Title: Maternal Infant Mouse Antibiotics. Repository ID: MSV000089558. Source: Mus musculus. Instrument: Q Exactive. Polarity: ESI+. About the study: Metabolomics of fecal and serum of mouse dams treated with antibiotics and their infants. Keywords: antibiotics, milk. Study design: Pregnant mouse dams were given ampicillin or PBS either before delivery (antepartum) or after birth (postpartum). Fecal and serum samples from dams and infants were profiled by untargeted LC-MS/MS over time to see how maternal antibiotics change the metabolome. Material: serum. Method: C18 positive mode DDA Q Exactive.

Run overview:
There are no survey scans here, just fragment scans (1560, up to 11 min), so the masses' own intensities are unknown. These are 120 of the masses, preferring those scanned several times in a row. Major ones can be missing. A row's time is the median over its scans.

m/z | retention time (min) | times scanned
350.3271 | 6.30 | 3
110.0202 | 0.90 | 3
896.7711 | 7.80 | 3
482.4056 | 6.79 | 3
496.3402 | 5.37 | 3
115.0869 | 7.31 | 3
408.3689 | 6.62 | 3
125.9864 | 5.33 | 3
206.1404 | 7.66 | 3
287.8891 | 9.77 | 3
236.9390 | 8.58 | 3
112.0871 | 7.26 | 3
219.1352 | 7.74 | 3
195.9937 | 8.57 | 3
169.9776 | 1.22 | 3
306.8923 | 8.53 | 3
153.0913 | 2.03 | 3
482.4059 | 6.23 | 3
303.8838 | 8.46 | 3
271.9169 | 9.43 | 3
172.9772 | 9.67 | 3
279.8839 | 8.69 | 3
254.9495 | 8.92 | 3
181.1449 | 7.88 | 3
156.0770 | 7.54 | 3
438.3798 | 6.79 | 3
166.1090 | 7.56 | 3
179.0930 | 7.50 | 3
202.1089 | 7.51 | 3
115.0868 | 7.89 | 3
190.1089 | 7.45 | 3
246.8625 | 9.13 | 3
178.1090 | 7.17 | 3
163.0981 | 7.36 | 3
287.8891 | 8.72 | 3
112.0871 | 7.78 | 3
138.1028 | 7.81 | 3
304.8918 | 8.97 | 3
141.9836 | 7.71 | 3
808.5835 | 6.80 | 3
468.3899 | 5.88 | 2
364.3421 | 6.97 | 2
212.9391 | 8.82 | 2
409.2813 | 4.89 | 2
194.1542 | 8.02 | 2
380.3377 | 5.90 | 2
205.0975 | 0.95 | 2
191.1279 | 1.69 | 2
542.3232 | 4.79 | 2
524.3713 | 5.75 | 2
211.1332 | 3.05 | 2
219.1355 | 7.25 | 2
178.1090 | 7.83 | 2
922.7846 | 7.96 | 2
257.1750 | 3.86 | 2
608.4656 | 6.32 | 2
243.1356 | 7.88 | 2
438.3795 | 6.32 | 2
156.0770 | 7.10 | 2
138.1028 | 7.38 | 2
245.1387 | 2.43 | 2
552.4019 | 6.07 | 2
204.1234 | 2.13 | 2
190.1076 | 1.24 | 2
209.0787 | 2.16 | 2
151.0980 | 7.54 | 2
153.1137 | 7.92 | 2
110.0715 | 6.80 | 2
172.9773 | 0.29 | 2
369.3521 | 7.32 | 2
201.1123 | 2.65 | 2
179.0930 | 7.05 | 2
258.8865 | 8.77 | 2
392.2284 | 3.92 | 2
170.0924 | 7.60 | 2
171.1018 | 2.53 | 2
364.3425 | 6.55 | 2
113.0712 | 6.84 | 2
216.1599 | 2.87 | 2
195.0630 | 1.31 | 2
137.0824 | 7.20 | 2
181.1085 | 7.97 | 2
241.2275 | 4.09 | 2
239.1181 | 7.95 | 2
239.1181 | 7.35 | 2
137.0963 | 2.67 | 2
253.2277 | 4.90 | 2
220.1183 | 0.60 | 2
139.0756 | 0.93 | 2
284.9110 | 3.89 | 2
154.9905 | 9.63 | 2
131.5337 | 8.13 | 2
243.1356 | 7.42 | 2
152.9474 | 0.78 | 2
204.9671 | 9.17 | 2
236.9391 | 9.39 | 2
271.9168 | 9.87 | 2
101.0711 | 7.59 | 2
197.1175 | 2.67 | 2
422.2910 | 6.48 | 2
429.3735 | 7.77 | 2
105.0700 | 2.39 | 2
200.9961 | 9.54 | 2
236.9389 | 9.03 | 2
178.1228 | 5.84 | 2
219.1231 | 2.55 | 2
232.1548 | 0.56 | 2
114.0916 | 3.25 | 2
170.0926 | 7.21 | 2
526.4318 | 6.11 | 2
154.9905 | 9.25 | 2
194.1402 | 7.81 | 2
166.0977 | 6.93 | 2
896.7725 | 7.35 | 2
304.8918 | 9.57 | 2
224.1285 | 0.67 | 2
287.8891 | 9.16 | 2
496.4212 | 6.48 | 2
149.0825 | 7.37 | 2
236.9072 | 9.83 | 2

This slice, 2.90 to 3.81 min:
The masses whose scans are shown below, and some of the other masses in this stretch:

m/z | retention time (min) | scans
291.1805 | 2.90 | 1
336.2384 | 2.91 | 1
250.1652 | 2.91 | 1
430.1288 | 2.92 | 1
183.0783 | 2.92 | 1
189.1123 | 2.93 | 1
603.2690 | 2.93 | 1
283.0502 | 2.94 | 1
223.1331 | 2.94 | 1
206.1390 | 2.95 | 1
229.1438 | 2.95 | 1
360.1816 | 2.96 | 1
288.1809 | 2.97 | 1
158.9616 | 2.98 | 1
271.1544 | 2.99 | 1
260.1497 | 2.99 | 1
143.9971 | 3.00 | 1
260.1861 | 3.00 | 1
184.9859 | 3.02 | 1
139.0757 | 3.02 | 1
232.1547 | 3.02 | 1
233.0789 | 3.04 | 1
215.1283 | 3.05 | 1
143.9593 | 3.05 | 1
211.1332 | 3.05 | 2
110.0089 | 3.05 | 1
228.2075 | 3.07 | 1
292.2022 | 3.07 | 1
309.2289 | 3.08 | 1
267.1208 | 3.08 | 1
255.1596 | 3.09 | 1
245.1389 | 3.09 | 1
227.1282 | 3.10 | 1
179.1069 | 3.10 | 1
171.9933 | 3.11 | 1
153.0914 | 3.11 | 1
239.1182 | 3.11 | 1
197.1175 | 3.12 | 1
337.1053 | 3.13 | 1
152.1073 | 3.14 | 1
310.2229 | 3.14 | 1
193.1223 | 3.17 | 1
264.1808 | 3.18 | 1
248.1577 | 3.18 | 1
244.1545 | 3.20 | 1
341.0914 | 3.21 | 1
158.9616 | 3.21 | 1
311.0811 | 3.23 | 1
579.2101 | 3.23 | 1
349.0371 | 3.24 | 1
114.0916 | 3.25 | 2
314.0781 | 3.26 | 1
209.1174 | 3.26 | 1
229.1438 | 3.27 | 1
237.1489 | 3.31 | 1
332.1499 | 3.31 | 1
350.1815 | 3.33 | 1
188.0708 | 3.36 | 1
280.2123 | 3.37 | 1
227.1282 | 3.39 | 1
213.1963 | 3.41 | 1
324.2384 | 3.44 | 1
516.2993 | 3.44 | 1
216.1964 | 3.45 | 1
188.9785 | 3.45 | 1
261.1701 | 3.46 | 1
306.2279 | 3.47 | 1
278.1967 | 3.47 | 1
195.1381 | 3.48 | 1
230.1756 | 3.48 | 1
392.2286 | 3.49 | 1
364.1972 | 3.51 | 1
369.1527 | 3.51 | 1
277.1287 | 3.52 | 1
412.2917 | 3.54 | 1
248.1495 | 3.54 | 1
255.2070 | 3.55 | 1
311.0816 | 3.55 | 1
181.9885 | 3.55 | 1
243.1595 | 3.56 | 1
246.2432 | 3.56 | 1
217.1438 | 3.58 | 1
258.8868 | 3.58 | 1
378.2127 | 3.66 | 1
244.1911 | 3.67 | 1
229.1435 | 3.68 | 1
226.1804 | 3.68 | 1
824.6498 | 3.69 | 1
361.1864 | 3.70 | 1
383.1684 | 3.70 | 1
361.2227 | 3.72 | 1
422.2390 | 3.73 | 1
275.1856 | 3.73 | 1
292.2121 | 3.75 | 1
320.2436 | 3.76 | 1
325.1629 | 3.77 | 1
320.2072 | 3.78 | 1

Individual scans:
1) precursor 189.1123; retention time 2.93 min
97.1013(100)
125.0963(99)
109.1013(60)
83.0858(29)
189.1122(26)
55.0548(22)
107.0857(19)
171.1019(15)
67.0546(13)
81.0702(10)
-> [M+H]+ of C9H16O4. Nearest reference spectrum Azelaic acid, O=C(O)CCCCCCCC(=O)O; the fit is partial, so an isomer is as likely. Shorthand FA 9:1;O2. Class: Fatty Acyls.
Peak assignments: 55.0548: C4H7+; 67.0546: C5H7+; 81.0702: C6H9+; 83.0858: C6H11+; 97.1013: C7H13+ (C2H4O4 lost); 107.0857: C8H11+; 109.1013: C8H13+ (CH4O4 lost); 125.0963: C8H13O+ (CH2O2 + H2O lost); 171.1019: C9H15O3+ (H2O lost); 189.1122: C9H17O4+ (precursor)

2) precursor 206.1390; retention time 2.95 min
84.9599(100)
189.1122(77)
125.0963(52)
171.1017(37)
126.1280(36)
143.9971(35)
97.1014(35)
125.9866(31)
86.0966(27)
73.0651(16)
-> Comes out with scan 1, and the two masses fit one molecule, C9H16O4, as [M+H]+ there and [M+NH4]+ here. So this ion is probably C9H20NO4+.
Peak assignments: 73.0651: C4H9O+; 97.1014: C7H13+; 125.0963: C8H13O+; 171.1017: C9H15O3+ (H2O + NH3 lost); 189.1122: C9H17O4+ (NH3 lost)

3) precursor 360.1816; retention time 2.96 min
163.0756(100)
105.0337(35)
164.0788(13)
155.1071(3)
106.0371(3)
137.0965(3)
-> Tentatively Di(propylene glycol) dibenzoate, CC(COCC(C)OC(=O)c1ccccc1)OC(=O)c1ccccc1 (C20H22O5, [M+NH4]+). (p = 0.63). Likely class: Benzene and substituted derivatives.
Peak assignments: 105.0337: C7H5O+; 163.0756: C10H11O2+
Chance of each structure for C20H22O5 [M+NH4]+: Di(propylene glycol) dibenzoate, CC(COCC(C)OC(=O)c1ccccc1)OC(=O)c1ccccc1, p=0.63; 2-(2-benzoyloxypropoxy)propyl benzoate, CC(COC(=O)c1ccccc1)OCC(C)OC(=O)c1ccccc1, p=0.14; 2-(1-benzoyloxypropan-2-yloxy)propyl benzoate, CC(COC(=O)c1ccccc1)OC(C)COC(=O)c1ccccc1, p=0.06; 3-(3-benzoyloxypropoxy)propyl benzoate, O=C(OCCCOCCCOC(=O)c1ccccc1)c1ccccc1, p=0.04; none of these, p=0.13

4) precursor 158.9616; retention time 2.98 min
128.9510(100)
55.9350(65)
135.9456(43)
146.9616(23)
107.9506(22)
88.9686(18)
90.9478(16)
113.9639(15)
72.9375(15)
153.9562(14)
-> Likely salt cluster ion. (p = 0.80)

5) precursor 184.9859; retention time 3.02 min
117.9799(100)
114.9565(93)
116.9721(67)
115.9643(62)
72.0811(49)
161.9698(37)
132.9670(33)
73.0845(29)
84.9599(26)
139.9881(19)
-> Likely inorganic or metal-containing ion. (p = 0.80)

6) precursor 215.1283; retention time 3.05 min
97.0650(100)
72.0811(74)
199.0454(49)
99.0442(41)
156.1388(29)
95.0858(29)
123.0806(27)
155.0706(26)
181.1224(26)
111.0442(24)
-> Likely formula C11H18O4 ([M+H]+, ion C11H19O4+). (p = 0.78).
Peak assignments: 95.0858: C7H11+; 97.0650: C6H9O+; 99.0442: C5H7O2+; 111.0442: C6H7O2+; 123.0806: C8H11O+ (C3H8O3 lost); 155.0706: C8H11O3+ (C3H8O lost)

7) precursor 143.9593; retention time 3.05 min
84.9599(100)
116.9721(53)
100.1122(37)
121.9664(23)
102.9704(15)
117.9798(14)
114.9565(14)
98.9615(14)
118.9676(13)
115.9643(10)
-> Likely inorganic or metal-containing ion. (p = 0.80)

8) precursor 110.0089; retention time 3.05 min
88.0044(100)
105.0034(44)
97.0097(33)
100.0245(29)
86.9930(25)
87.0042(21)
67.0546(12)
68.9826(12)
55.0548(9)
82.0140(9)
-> Probably not a sample metabolite as such: magnesium adduct ion, MgC3H4NO2+. A better scan would help confirm this. (p = 0.87)

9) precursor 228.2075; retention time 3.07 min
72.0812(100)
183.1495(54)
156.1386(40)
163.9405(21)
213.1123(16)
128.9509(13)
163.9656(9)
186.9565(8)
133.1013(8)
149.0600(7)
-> Best ion formula, uncertain: C12H26N3O+. The call may need more than this one scan. (p = 0.77).
Peak assignments: 72.0812: C4H10N+; 156.1386: C9H18NO+ (C3H8N2 lost); 183.1495: C10H19N2O+ (C2H7N lost)

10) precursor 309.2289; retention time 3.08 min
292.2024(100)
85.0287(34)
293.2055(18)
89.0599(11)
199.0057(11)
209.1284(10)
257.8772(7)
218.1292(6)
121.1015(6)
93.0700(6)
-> Ion formula C16H29N4O2+; adduct and structure open. (p = 0.90).
Peak assignments: 85.0287: C4H5O2+; 93.0700: C7H9+; 121.1015: C9H13+; 209.1284: C11H17N2O2+; 292.2024: C16H26N3O2+ (NH3 lost)

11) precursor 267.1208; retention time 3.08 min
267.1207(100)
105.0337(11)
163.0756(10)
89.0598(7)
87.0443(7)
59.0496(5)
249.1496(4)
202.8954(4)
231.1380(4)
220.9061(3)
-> Best ion formula, uncertain: C12H20NaO5+. This ion alone may not settle the call. (p = 0.56).
Peak assignments: 59.0496: C3H7O+; 87.0443: C4H7O2+; 89.0598: C4H9O2+; 105.0337: C7H5O+; 163.0756: C10H11O2+; 267.1207: C12H20NaO5+ (precursor)

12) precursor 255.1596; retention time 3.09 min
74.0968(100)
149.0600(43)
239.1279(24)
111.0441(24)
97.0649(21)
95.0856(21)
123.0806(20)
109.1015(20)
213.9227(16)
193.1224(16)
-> Likely formula C14H22O4 ([M+H]+, ion C14H23O4+). (p = 0.76).
Peak assignments: 95.0856: C7H11+; 97.0649: C6H9O+; 109.1015: C8H13+; 111.0441: C6H7O2+; 123.0806: C8H11O+; 193.1224: C12H17O2+ (C2H6O2 lost); 239.1279: C13H19O4+ (CH4 lost)

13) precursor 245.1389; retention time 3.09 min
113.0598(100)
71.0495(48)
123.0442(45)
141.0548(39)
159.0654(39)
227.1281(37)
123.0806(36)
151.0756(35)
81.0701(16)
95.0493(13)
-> Likely formula C12H20O5 ([M+H]+, ion C12H21O5+). (p = 0.87).
Peak assignments: 71.0495: C4H7O+; 81.0701: C6H9+; 95.0493: C6H7O+; 113.0598: C6H9O2+; 123.0442: C7H7O2+; 123.0806: C8H11O+; 141.0548: C7H9O3+; 151.0756: C9H11O2+; 159.0654: C7H11O4+ (C5H10O lost); 227.1281: C12H19O4+ (H2O lost)

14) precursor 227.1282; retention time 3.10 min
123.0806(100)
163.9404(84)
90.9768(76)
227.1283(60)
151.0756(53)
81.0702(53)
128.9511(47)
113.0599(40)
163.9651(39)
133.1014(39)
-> Appears at about the same time as scan 13, and the two masses fit one molecule, C12H20O5, as [M+H]+ there and [M+H-H2O]+ here. That would make the ion C12H19O4+.
Peak assignments: 81.0702: C6H9+; 113.0599: C6H9O2+; 123.0806: C8H11O+; 133.1014: C10H13+ (C2H6O4 lost); 151.0756: C9H11O2+ (C3H8O2 lost); 227.1283: C12H19O4+ (precursor)

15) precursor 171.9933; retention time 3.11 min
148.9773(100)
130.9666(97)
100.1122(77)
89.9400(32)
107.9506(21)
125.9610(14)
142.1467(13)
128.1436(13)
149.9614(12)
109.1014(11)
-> Probably not a sample metabolite as such: iron adduct ion, FeC4H8N2O2+. (p = 0.97)

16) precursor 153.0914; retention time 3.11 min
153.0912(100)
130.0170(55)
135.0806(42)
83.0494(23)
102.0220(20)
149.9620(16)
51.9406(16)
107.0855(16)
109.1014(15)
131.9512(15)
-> Likely formula C9H12O2 ([M+H]+, ion C9H13O2+).

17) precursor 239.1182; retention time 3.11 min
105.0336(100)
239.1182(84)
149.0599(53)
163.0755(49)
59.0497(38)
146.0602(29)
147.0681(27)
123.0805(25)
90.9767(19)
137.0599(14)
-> Best ion formula, uncertain: C15H15N2O+. This ion alone may not settle the call. (p = 0.63).
Peak assignments: 59.0497: C3H7O+; 105.0336: C7H5O+; 123.0805: C8H11O+; 146.0602: C9H8NO+ (C6H7N lost); 147.0681: C9H9NO+•; 239.1182: C15H15N2O+ (precursor)

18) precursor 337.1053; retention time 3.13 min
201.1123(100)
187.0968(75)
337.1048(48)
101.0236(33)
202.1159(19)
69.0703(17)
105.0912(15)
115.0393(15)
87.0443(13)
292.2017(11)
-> Best ion formula, uncertain: C18H18NaO5+. A better scan would help confirm this.

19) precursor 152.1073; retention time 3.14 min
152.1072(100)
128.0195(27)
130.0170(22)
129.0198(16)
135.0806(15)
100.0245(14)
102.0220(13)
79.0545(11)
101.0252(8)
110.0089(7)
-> Best ion formula, uncertain: C9H14NO+. The call may need more than this one scan.

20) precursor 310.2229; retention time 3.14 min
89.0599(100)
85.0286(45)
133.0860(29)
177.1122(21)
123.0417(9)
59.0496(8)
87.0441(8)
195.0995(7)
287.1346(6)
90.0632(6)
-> Ion formula C14H32NO6+; adduct and structure open. (p = 0.99). Likely class: Organooxygen compounds.
Peak assignments: 59.0496: C3H7O+; 85.0286: C4H5O2+; 87.0441: C4H7O2+; 89.0599: C4H9O2+; 133.0860: C6H13O3+; 177.1122: C8H17O4+

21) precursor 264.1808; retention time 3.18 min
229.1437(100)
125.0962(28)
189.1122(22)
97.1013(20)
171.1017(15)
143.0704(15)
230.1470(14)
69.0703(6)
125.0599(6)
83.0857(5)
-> [M+NH4]+ of C12H22O5; a weak lead is 9-(3-hydroxypropoxy)-9-oxononanoic acid, O=C(O)CCCCCCCC(=O)OCCCO or something close to it. (p = 0.52).
Peak assignments: 69.0703: C5H9+; 83.0857: C6H11+; 97.1013: C7H13+; 125.0599: C7H9O2+; 125.0962: C8H13O+; 143.0704: C7H11O3+; 171.1017: C9H15O3+; 189.1122: C9H17O4+ (C3H9NO lost); 229.1437: C12H21O4+ (H2O + NH3 lost)
Chance of each structure for C12H22O5 [M+NH4]+: 9-(3-hydroxypropoxy)-9-oxononanoic acid, O=C(O)CCCCCCCC(=O)OCCCO, p=0.31; 9-(2-hydroxypropoxy)-9-oxononanoic acid, CC(O)COC(=O)CCCCCCCC(=O)O, p=0.19; none of these, p=0.50

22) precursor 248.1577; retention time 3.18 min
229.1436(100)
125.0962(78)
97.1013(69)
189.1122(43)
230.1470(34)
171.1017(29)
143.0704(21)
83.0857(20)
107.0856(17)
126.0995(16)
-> Likely formula C12H22O5 ([M+H]+, ion C12H23O5+). The selected precursor is its M+1 isotope peak. (p = 0.73)

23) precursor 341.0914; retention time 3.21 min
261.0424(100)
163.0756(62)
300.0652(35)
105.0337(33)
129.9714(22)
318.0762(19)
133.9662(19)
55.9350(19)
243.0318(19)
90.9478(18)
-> Probably not a sample metabolite as such: iron adduct ion, FeC14H23NO5+. A better scan would help confirm this. (p = 0.83)

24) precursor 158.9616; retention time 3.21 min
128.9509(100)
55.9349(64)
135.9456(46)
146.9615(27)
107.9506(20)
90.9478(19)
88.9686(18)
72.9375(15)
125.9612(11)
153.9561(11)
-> Likely salt cluster ion. (p = 0.80)

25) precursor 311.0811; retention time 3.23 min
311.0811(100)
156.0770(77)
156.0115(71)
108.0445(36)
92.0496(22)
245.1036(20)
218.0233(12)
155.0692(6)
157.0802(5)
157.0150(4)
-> [M+H]+, C12H14N4O4S, COc1cc(NS(=O)(=O)c2ccc(N)cc2)nc(OC)n1, Sulfadimethoxine [level 2] Could also be Sulfadoxine (COc1ncnc(NS(=O)(=O)c2ccc(N)cc2)c1OC). Belongs to Benzenoids > Benzene and substituted derivatives.
Peak assignments: 92.0496: C6H6N+; 108.0445: C6H6NO+; 156.0115: C6H6NO2S+; 156.0770: C6H10N3O2+; 218.0233: C6H8N3O4S+ (C6H7N lost); 245.1036: C12H13N4O2+ (H2O2S lost); 311.0811: C12H15N4O4S+ (precursor)

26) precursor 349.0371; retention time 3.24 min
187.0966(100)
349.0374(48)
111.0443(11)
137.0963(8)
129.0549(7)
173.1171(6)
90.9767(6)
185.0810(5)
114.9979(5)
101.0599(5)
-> Appears at about the same time as scan 25, and together they fit one molecule, C12H14N4O4S, as [M+H]+ there and [M+K]+ here. That would make the ion C12H14KN4O4S+.

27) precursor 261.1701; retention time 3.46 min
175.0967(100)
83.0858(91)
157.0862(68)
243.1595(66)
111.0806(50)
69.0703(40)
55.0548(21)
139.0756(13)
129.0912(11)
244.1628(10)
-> Likely formula C13H24O5 ([M+H]+, ion C13H25O5+). (p = 1.00). Likely class: Hydroxy acids and derivatives.
Peak assignments: 55.0548: C4H7+; 69.0703: C5H9+; 83.0858: C6H11+; 111.0806: C7H11O+; 129.0912: C7H13O2+; 139.0756: C8H11O2+; 157.0862: C8H13O3+; 175.0967: C8H15O4+ (C5H10O lost); 243.1595: C13H23O4+ (H2O lost)
Chance of each structure for C13H24O5 [M+H]+: CC(C)(CO)COC(=O)CCCCCCC(=O)O (in silico), p=0.12; 8-(5-hydroxypentoxy)-8-oxooctanoic acid, O=C(O)CCCCCCC(=O)OCCCCCO, p=0.06; none of these, p=0.82

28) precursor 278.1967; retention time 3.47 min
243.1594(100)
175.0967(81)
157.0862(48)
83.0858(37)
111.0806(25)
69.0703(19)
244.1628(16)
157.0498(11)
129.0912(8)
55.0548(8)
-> Elutes with scan 27, and together they fit one molecule, C13H24O5, as [M+H]+ there and [M+NH4]+ here. The ion is then C13H28NO5+.
Peak assignments: 55.0548: C4H7+; 69.0703: C5H9+; 83.0858: C6H11+; 111.0806: C7H11O+; 129.0912: C7H13O2+; 175.0967: C8H15O4+; 243.1594: C13H23O4+ (H2O + NH3 lost)
Chance of each structure for C13H24O5 [M+NH4]+: CC(C)(CO)COC(=O)CCCCCCC(=O)O (in silico), p=0.17; 8-(5-hydroxypentoxy)-8-oxooctanoic acid, O=C(O)CCCCCCC(=O)OCCCCCO, p=0.08; none of these, p=0.75

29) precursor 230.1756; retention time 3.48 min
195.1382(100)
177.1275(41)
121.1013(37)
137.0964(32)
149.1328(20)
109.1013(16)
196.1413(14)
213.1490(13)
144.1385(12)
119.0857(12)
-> Likely formula C12H20O3 ([M+NH4]+, ion C12H24NO3+). (p = 0.92). Likely class: Lactones.
Peak assignments: 109.1013: C8H13+; 119.0857: C9H11+; 121.1013: C9H13+; 137.0964: C9H13O+; 149.1328: C11H17+; 177.1275: C12H17O+ (2 H2O + NH3 lost); 195.1382: C12H19O2+ (H2O + NH3 lost); 213.1490: C12H21O3+ (NH3 lost)

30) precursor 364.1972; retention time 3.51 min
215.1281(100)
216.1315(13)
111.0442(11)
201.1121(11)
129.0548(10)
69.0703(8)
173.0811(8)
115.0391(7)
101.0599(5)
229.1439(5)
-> Likely formula C16H26O8 ([M+NH4]+, ion C16H30NO8+). (p = 0.99). Likely class: Carboxylic acids and derivatives.
Peak assignments: 69.0703: C5H9+; 101.0599: C5H9O2+; 111.0442: C6H7O2+; 115.0391: C5H7O3+; 129.0548: C6H9O3+; 173.0811: C8H13O4+; 201.1121: C10H17O4+; 215.1281: C11H19O4+; 229.1439: C12H21O4+

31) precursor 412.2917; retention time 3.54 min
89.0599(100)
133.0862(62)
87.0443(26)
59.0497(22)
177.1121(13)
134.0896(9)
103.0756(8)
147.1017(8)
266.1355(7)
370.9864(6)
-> Likely formula C19H38O8 ([M+NH4]+, ion C19H42NO8+). (p = 0.81).
Peak assignments: 59.0497: C3H7O+; 87.0443: C4H7O2+; 89.0599: C4H9O2+; 103.0756: C5H11O2+; 133.0862: C6H13O3+; 147.1017: C7H15O3+; 177.1121: C8H17O4+

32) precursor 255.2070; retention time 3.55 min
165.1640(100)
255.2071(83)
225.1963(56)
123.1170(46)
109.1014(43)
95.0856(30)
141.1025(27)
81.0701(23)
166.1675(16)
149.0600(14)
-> Ion formula C14H27N2O2+; adduct and structure open. (p = 0.95).
Peak assignments: 81.0701: C6H9+; 95.0856: C7H11+; 109.1014: C8H13+; 123.1170: C9H15+; 141.1025: C7H13N2O+; 165.1640: C12H21+ (C2H6N2O2 lost); 225.1963: C13H25N2O+ (CH2O lost); 255.2071: C14H27N2O2+ (precursor)

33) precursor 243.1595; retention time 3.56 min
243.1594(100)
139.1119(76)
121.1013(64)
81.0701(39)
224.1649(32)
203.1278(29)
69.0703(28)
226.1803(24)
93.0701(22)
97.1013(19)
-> Likely formula C13H22O4 ([M+H]+, ion C13H23O4+). (p = 0.92).
Peak assignments: 69.0703: C5H9+; 81.0701: C6H9+; 93.0701: C7H9+; 97.1013: C7H13+; 121.1013: C9H13+; 139.1119: C9H15O+; 203.1278: C10H19O4+ (C3H4 lost); 243.1594: C13H23O4+ (precursor)
Chance of each structure for C13H22O4 [M+H]+: 1,5-dioxacyclopentadecane-6,15-dione, O=C1CCCCCCCCC(=O)OCCCO1, p=0.24; 2-methyl-1,4-dioxacyclotetradecane-5,14-dione, CC1COC(=O)CCCCCCCCC(=O)O1, p=0.17; none of these, p=0.59

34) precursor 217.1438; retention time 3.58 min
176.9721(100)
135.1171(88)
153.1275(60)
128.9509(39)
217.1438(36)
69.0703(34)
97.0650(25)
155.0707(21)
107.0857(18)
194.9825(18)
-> Ion formula C11H21O4+; adduct and structure open. (p = 1.00).
Peak assignments: 69.0703: C5H9+; 97.0650: C6H9O+; 107.0857: C8H11+; 135.1171: C10H15+; 153.1275: C10H17O+ (CH2O2 + H2O lost); 155.0707: C8H11O3+; 217.1438: C11H21O4+ (precursor)

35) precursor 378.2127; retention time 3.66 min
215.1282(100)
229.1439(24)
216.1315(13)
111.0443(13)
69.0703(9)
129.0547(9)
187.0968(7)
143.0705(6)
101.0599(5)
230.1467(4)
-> Likely formula C17H28O8 ([M+NH4]+, ion C17H32NO8+). (p = 0.98). Likely class: Carboxylic acids and derivatives.
Peak assignments: 69.0703: C5H9+; 101.0599: C5H9O2+; 111.0443: C6H7O2+; 129.0547: C6H9O3+; 143.0705: C7H11O3+; 187.0968: C9H15O4+; 215.1282: C11H19O4+; 229.1439: C12H21O4+

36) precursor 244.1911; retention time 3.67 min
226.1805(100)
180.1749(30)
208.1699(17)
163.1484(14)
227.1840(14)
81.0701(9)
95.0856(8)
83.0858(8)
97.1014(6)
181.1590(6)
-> Likely formula C13H25NO3 ([M+H]+, ion C13H26NO3+). (p = 0.98). Likely class: Fatty Acyls.
Peak assignments: 81.0701: C6H9+; 83.0858: C6H11+; 95.0856: C7H11+; 97.1014: C7H13+; 163.1484: C12H19+; 180.1749: C12H22N+ (CH2O2 + H2O lost); 181.1590: C12H21O+ (CH5NO2 lost); 208.1699: C13H22NO+ (2 H2O lost); 226.1805: C13H24NO2+ (H2O lost)
Chance of each structure for C13H25NO3 [M+H]+: 13-amino-13-oxotridecanoic acid, NC(=O)CCCCCCCCCCCC(=O)O (in silico), p=0.21; none of these, p=0.79

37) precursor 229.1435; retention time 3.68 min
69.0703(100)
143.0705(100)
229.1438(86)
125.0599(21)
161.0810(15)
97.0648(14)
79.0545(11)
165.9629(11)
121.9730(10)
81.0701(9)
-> Ion formula C12H21O4+; adduct and structure open. (p = 1.00).
Peak assignments: 69.0703: C5H9+; 79.0545: C6H7+; 81.0701: C6H9+; 97.0648: C6H9O+; 125.0599: C7H9O2+; 143.0705: C7H11O3+ (C5H10O lost); 161.0810: C7H13O4+ (C5H8 lost); 229.1438: C12H21O4+ (precursor)

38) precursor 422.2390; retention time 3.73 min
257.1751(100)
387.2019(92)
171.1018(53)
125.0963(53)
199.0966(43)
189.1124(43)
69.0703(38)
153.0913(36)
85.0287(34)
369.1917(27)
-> Likely formula C19H32O9 ([M+NH4]+, ion C19H36NO9+). (p = 0.97).
Peak assignments: 69.0703: C5H9+; 85.0287: C4H5O2+; 125.0963: C8H13O+; 153.0913: C9H13O2+; 171.1018: C9H15O3+; 189.1124: C9H17O4+; 199.0966: C10H15O4+; 257.1751: C14H25O4+; 369.1917: C19H29O7+ (2 H2O + NH3 lost); 387.2019: C19H31O8+ (H2O + NH3 lost)

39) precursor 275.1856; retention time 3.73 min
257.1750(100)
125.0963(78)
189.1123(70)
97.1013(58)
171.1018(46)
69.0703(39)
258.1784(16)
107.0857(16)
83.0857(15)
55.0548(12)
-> Likely formula C14H26O5 ([M+H]+, ion C14H27O5+). (p = 0.99). Likely class: Hydroxy acids and derivatives.
Peak assignments: 55.0548: C4H7+; 69.0703: C5H9+; 83.0857: C6H11+; 97.1013: C7H13+; 107.0857: C8H11+; 125.0963: C8H13O+; 171.1018: C9H15O3+; 189.1123: C9H17O4+ (C5H10O lost); 257.1750: C14H25O4+ (H2O lost)

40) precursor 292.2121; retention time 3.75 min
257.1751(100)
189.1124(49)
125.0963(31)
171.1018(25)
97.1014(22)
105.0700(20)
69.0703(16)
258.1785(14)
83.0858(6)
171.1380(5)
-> Appears at about the same time as scan 39, and together they fit one molecule, C14H26O5, as [M+H]+ there and [M+NH4]+ here. Tentatively neopentyl glycol azelate, CC(C)(CO)COC(=O)CCCCCCCC(=O)O (C14H26O5, [M+NH4]+). (p = 0.53). Likely class: Hydroxy acids and derivatives.
Peak assignments: 69.0703: C5H9+; 83.0858: C6H11+; 97.1014: C7H13+; 105.0700: C8H9+; 125.0963: C8H13O+; 171.1380: C10H19O2+; 189.1124: C9H17O4+; 257.1751: C14H25O4+ (H2O + NH3 lost)
Chance of each structure for C14H26O5 [M+NH4]+: neopentyl glycol azelate, CC(C)(CO)COC(=O)CCCCCCCC(=O)O, p=0.53; 9-(5-hydroxypentoxy)-9-oxononanoic acid, O=C(O)CCCCCCCC(=O)OCCCCCO, p=0.04; none of these, p=0.43

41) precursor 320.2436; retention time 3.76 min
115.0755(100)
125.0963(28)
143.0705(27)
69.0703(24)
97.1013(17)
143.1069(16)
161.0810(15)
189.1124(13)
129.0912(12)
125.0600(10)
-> Likely formula C16H30O5 ([M+NH4]+, ion C16H34NO5+). (p = 0.96).
Peak assignments: 69.0703: C5H9+; 97.1013: C7H13+; 115.0755: C6H11O2+; 125.0600: C7H9O2+; 125.0963: C8H13O+; 129.0912: C7H13O2+; 143.0705: C7H11O3+; 143.1069: C8H15O2+; 161.0810: C7H13O4+; 189.1124: C9H17O4+
Chance of each structure for C16H30O5 [M+NH4]+: O=C(O)CCCCCC(=O)OCCCCCCCCCO (in silico), p=0.09; 8-(8-hydroxyoctoxy)-8-oxooctanoic acid, O=C(O)CCCCCCC(=O)OCCCCCCCCO, p=0.06; 8-(8-hydroxyoctanoyloxy)octanoic acid, O=C(O)CCCCCCCOC(=O)CCCCCCCO, p=0.04; O=C(O)CCCCCCCC(=O)OCCCCCCCO (in silico), p=0.03; none of these, p=0.78

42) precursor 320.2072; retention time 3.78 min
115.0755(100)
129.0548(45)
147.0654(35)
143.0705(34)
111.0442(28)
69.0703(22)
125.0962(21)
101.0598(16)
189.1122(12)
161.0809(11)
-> Likely formula C15H26O6 ([M+NH4]+, ion C15H30NO6+). (p = 0.97).
Peak assignments: 69.0703: C5H9+; 101.0598: C5H9O2+; 111.0442: C6H7O2+; 115.0755: C6H11O2+; 125.0962: C8H13O+; 129.0548: C6H9O3+; 143.0705: C7H11O3+; 147.0654: C6H11O4+; 161.0809: C7H13O4+; 189.1122: C9H17O4+

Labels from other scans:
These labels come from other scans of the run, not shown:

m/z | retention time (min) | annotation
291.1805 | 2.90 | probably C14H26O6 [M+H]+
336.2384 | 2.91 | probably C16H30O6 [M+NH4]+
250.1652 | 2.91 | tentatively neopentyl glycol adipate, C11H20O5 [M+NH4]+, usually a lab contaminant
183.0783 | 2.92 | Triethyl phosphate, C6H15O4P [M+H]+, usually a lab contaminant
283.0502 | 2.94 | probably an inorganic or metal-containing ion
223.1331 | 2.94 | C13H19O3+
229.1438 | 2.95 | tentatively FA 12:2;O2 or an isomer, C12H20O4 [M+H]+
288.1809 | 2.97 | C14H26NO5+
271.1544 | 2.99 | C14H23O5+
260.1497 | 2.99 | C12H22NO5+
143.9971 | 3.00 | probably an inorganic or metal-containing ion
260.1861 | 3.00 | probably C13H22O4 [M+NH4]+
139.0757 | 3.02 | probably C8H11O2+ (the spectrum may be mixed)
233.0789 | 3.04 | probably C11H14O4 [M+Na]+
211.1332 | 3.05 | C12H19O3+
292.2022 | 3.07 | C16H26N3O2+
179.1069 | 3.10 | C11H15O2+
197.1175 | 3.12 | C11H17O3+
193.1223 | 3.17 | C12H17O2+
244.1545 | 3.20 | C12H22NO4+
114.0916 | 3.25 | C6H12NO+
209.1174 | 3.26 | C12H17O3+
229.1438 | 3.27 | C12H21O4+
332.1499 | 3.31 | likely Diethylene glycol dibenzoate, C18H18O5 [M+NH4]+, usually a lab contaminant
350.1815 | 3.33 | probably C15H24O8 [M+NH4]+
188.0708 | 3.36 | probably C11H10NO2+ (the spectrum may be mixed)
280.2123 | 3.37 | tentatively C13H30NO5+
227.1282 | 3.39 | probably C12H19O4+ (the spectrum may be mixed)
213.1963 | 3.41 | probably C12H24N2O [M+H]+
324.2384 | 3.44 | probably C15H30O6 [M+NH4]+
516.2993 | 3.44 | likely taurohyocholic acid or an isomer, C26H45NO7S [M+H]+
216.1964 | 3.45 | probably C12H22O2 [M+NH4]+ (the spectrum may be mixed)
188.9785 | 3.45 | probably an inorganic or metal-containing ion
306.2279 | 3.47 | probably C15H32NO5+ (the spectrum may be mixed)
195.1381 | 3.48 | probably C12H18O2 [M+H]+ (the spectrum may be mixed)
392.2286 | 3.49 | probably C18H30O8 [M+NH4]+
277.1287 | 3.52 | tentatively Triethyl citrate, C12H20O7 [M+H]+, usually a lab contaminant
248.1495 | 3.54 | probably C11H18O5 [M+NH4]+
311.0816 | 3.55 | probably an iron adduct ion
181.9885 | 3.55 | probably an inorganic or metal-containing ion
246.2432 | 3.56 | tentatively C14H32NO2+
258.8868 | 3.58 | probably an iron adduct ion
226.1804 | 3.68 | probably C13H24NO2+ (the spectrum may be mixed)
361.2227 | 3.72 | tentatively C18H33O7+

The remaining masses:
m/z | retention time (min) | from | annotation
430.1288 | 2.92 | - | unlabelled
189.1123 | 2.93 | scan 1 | tentatively Azelaic acid or an isomer, C9H16O4 [M+H]+
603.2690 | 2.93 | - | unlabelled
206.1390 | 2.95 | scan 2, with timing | probably [M+NH4]+ of the molecule that gives 189.1123 (tentatively Azelaic acid or an isomer)
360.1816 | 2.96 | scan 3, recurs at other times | tentatively Di(propylene glycol) dibenzoate, C20H22O5 [M+NH4]+, usually a lab contaminant (perhaps background, or a peak's tail)
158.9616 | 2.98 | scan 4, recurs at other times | probably a salt cluster ion (perhaps background, or a peak's tail)
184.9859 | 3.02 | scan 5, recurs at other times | probably an inorganic or metal-containing ion (perhaps background, or a peak's tail)
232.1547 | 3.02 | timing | probably [M+NH4]+ of the molecule that gives 215.1283 (C11H18O4)
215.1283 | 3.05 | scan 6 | probably C11H18O4 [M+H]+
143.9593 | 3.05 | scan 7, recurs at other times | probably an inorganic or metal-containing ion (perhaps background, or a peak's tail)
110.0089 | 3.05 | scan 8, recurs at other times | probably a magnesium adduct ion (perhaps background, or a peak's tail)
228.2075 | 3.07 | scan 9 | tentatively C12H26N3O+
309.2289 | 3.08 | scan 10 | C16H29N4O2+
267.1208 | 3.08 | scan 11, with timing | probably [M+Na]+ of the molecule that gives 245.1389 (C12H20O5)
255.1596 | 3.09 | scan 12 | probably C14H22O4 [M+H]+
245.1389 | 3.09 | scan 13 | probably C12H20O5 [M+H]+
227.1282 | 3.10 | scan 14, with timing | probably [M+H-H2O]+ of the molecule that gives 245.1389 (C12H20O5)
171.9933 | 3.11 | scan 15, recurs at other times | probably an iron adduct ion (perhaps background, or a peak's tail)
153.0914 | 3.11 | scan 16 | probably C9H12O2 [M+H]+
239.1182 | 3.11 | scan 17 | tentatively C15H15N2O+
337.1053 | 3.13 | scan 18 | tentatively C18H18NaO5+
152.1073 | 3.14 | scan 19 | tentatively C9H14NO+
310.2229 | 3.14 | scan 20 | C14H32NO6+
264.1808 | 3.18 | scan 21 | tentatively 9-(3-hydroxypropoxy)-9-oxononanoic acid or an isomer, C12H22O5 [M+NH4]+, usually a lab contaminant
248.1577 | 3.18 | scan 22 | perhaps an isotope peak of C12H23O5+
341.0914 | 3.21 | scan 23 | probably an iron adduct ion
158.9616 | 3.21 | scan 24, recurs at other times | probably a salt cluster ion (perhaps background, or a peak's tail)
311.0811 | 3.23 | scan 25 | putatively Sulfadimethoxine or an isomer, C12H14N4O4S [M+H]+, often an added standard
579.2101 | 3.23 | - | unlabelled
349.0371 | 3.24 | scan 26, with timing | probably [M+K]+ of the molecule that gives 311.0811 (putatively Sulfadimethoxine or an isomer), often an added standard
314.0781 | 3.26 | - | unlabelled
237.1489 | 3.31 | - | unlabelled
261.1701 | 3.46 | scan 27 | probably C13H24O5 [M+H]+
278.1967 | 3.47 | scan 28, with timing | probably [M+NH4]+ of the molecule that gives 261.1701 (C13H24O5)
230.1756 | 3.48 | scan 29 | probably C12H20O3 [M+NH4]+
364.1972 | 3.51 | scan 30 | probably C16H26O8 [M+NH4]+
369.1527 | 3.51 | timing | probably [M+Na]+ of the molecule that gives 364.1972 (C16H26O8)
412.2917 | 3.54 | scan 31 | probably C19H38O8 [M+NH4]+
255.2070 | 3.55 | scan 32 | C14H27N2O2+
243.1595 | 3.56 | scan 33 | probably C13H22O4 [M+H]+
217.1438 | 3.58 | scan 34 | C11H21O4+
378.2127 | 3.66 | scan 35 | probably C17H28O8 [M+NH4]+
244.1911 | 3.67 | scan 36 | probably C13H25NO3 [M+H]+
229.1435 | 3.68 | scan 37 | C12H21O4+
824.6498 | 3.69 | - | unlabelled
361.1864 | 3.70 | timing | probably [M+H]+ of the molecule that gives 378.2127 (C17H28O8)
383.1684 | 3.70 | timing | probably [M+Na]+ of the molecule that gives 378.2127 (C17H28O8)
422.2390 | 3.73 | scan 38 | probably C19H32O9 [M+NH4]+
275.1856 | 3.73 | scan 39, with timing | probably [M+H]+ of the molecule that gives 292.2121 (tentatively neopentyl glycol azelate), usually a lab contaminant
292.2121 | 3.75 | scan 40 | tentatively neopentyl glycol azelate, C14H26O5 [M+NH4]+, usually a lab contaminant
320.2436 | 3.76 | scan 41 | probably C16H30O5 [M+NH4]+
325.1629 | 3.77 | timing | probably [M+Na]+ of the molecule that gives 320.2072 (C15H26O6)
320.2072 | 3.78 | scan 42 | probably C15H26O6 [M+NH4]+

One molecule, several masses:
- At 2.93 min, 2 masses probably come from one molecule, tentatively Azelaic acid or an isomer (C9H16O4): 189.1123 [M+H]+ and 206.1390 [M+NH4]+.
- At 3.05 min, 2 masses probably come from one molecule, C11H18O4: 215.1283 [M+H]+ and 232.1547 [M+NH4]+.
- At 3.09 min, 3 masses probably come from one molecule, C12H20O5: 245.1389 [M+H]+, 267.1208 [M+Na]+ and 227.1282 [M+H-H2O]+.
- At 3.23 min, 2 masses probably come from one molecule, putatively Sulfadimethoxine or an isomer (C12H14N4O4S), often an added standard: 311.0811 [M+H]+ and 349.0371 [M+K]+.
- At 3.46 min, 2 masses probably come from one molecule, C13H24O5: 261.1701 [M+H]+ and 278.1967 [M+NH4]+.
- At 3.51 min, 2 masses probably come from one molecule, C16H26O8: 364.1972 [M+NH4]+ and 369.1527 [M+Na]+.
- At 3.66 min, 3 masses probably come from one molecule, C17H28O8: 378.2127 [M+NH4]+, 361.1864 [M+H]+ and 383.1684 [M+Na]+.
- At 3.75 min, 2 masses probably come from one molecule, tentatively neopentyl glycol azelate (C14H26O5), usually a lab contaminant: 292.2121 [M+NH4]+ and 275.1856 [M+H]+.
- At 3.78 min, 2 masses probably come from one molecule, C15H26O6: 320.2072 [M+NH4]+ and 325.1629 [M+Na]+.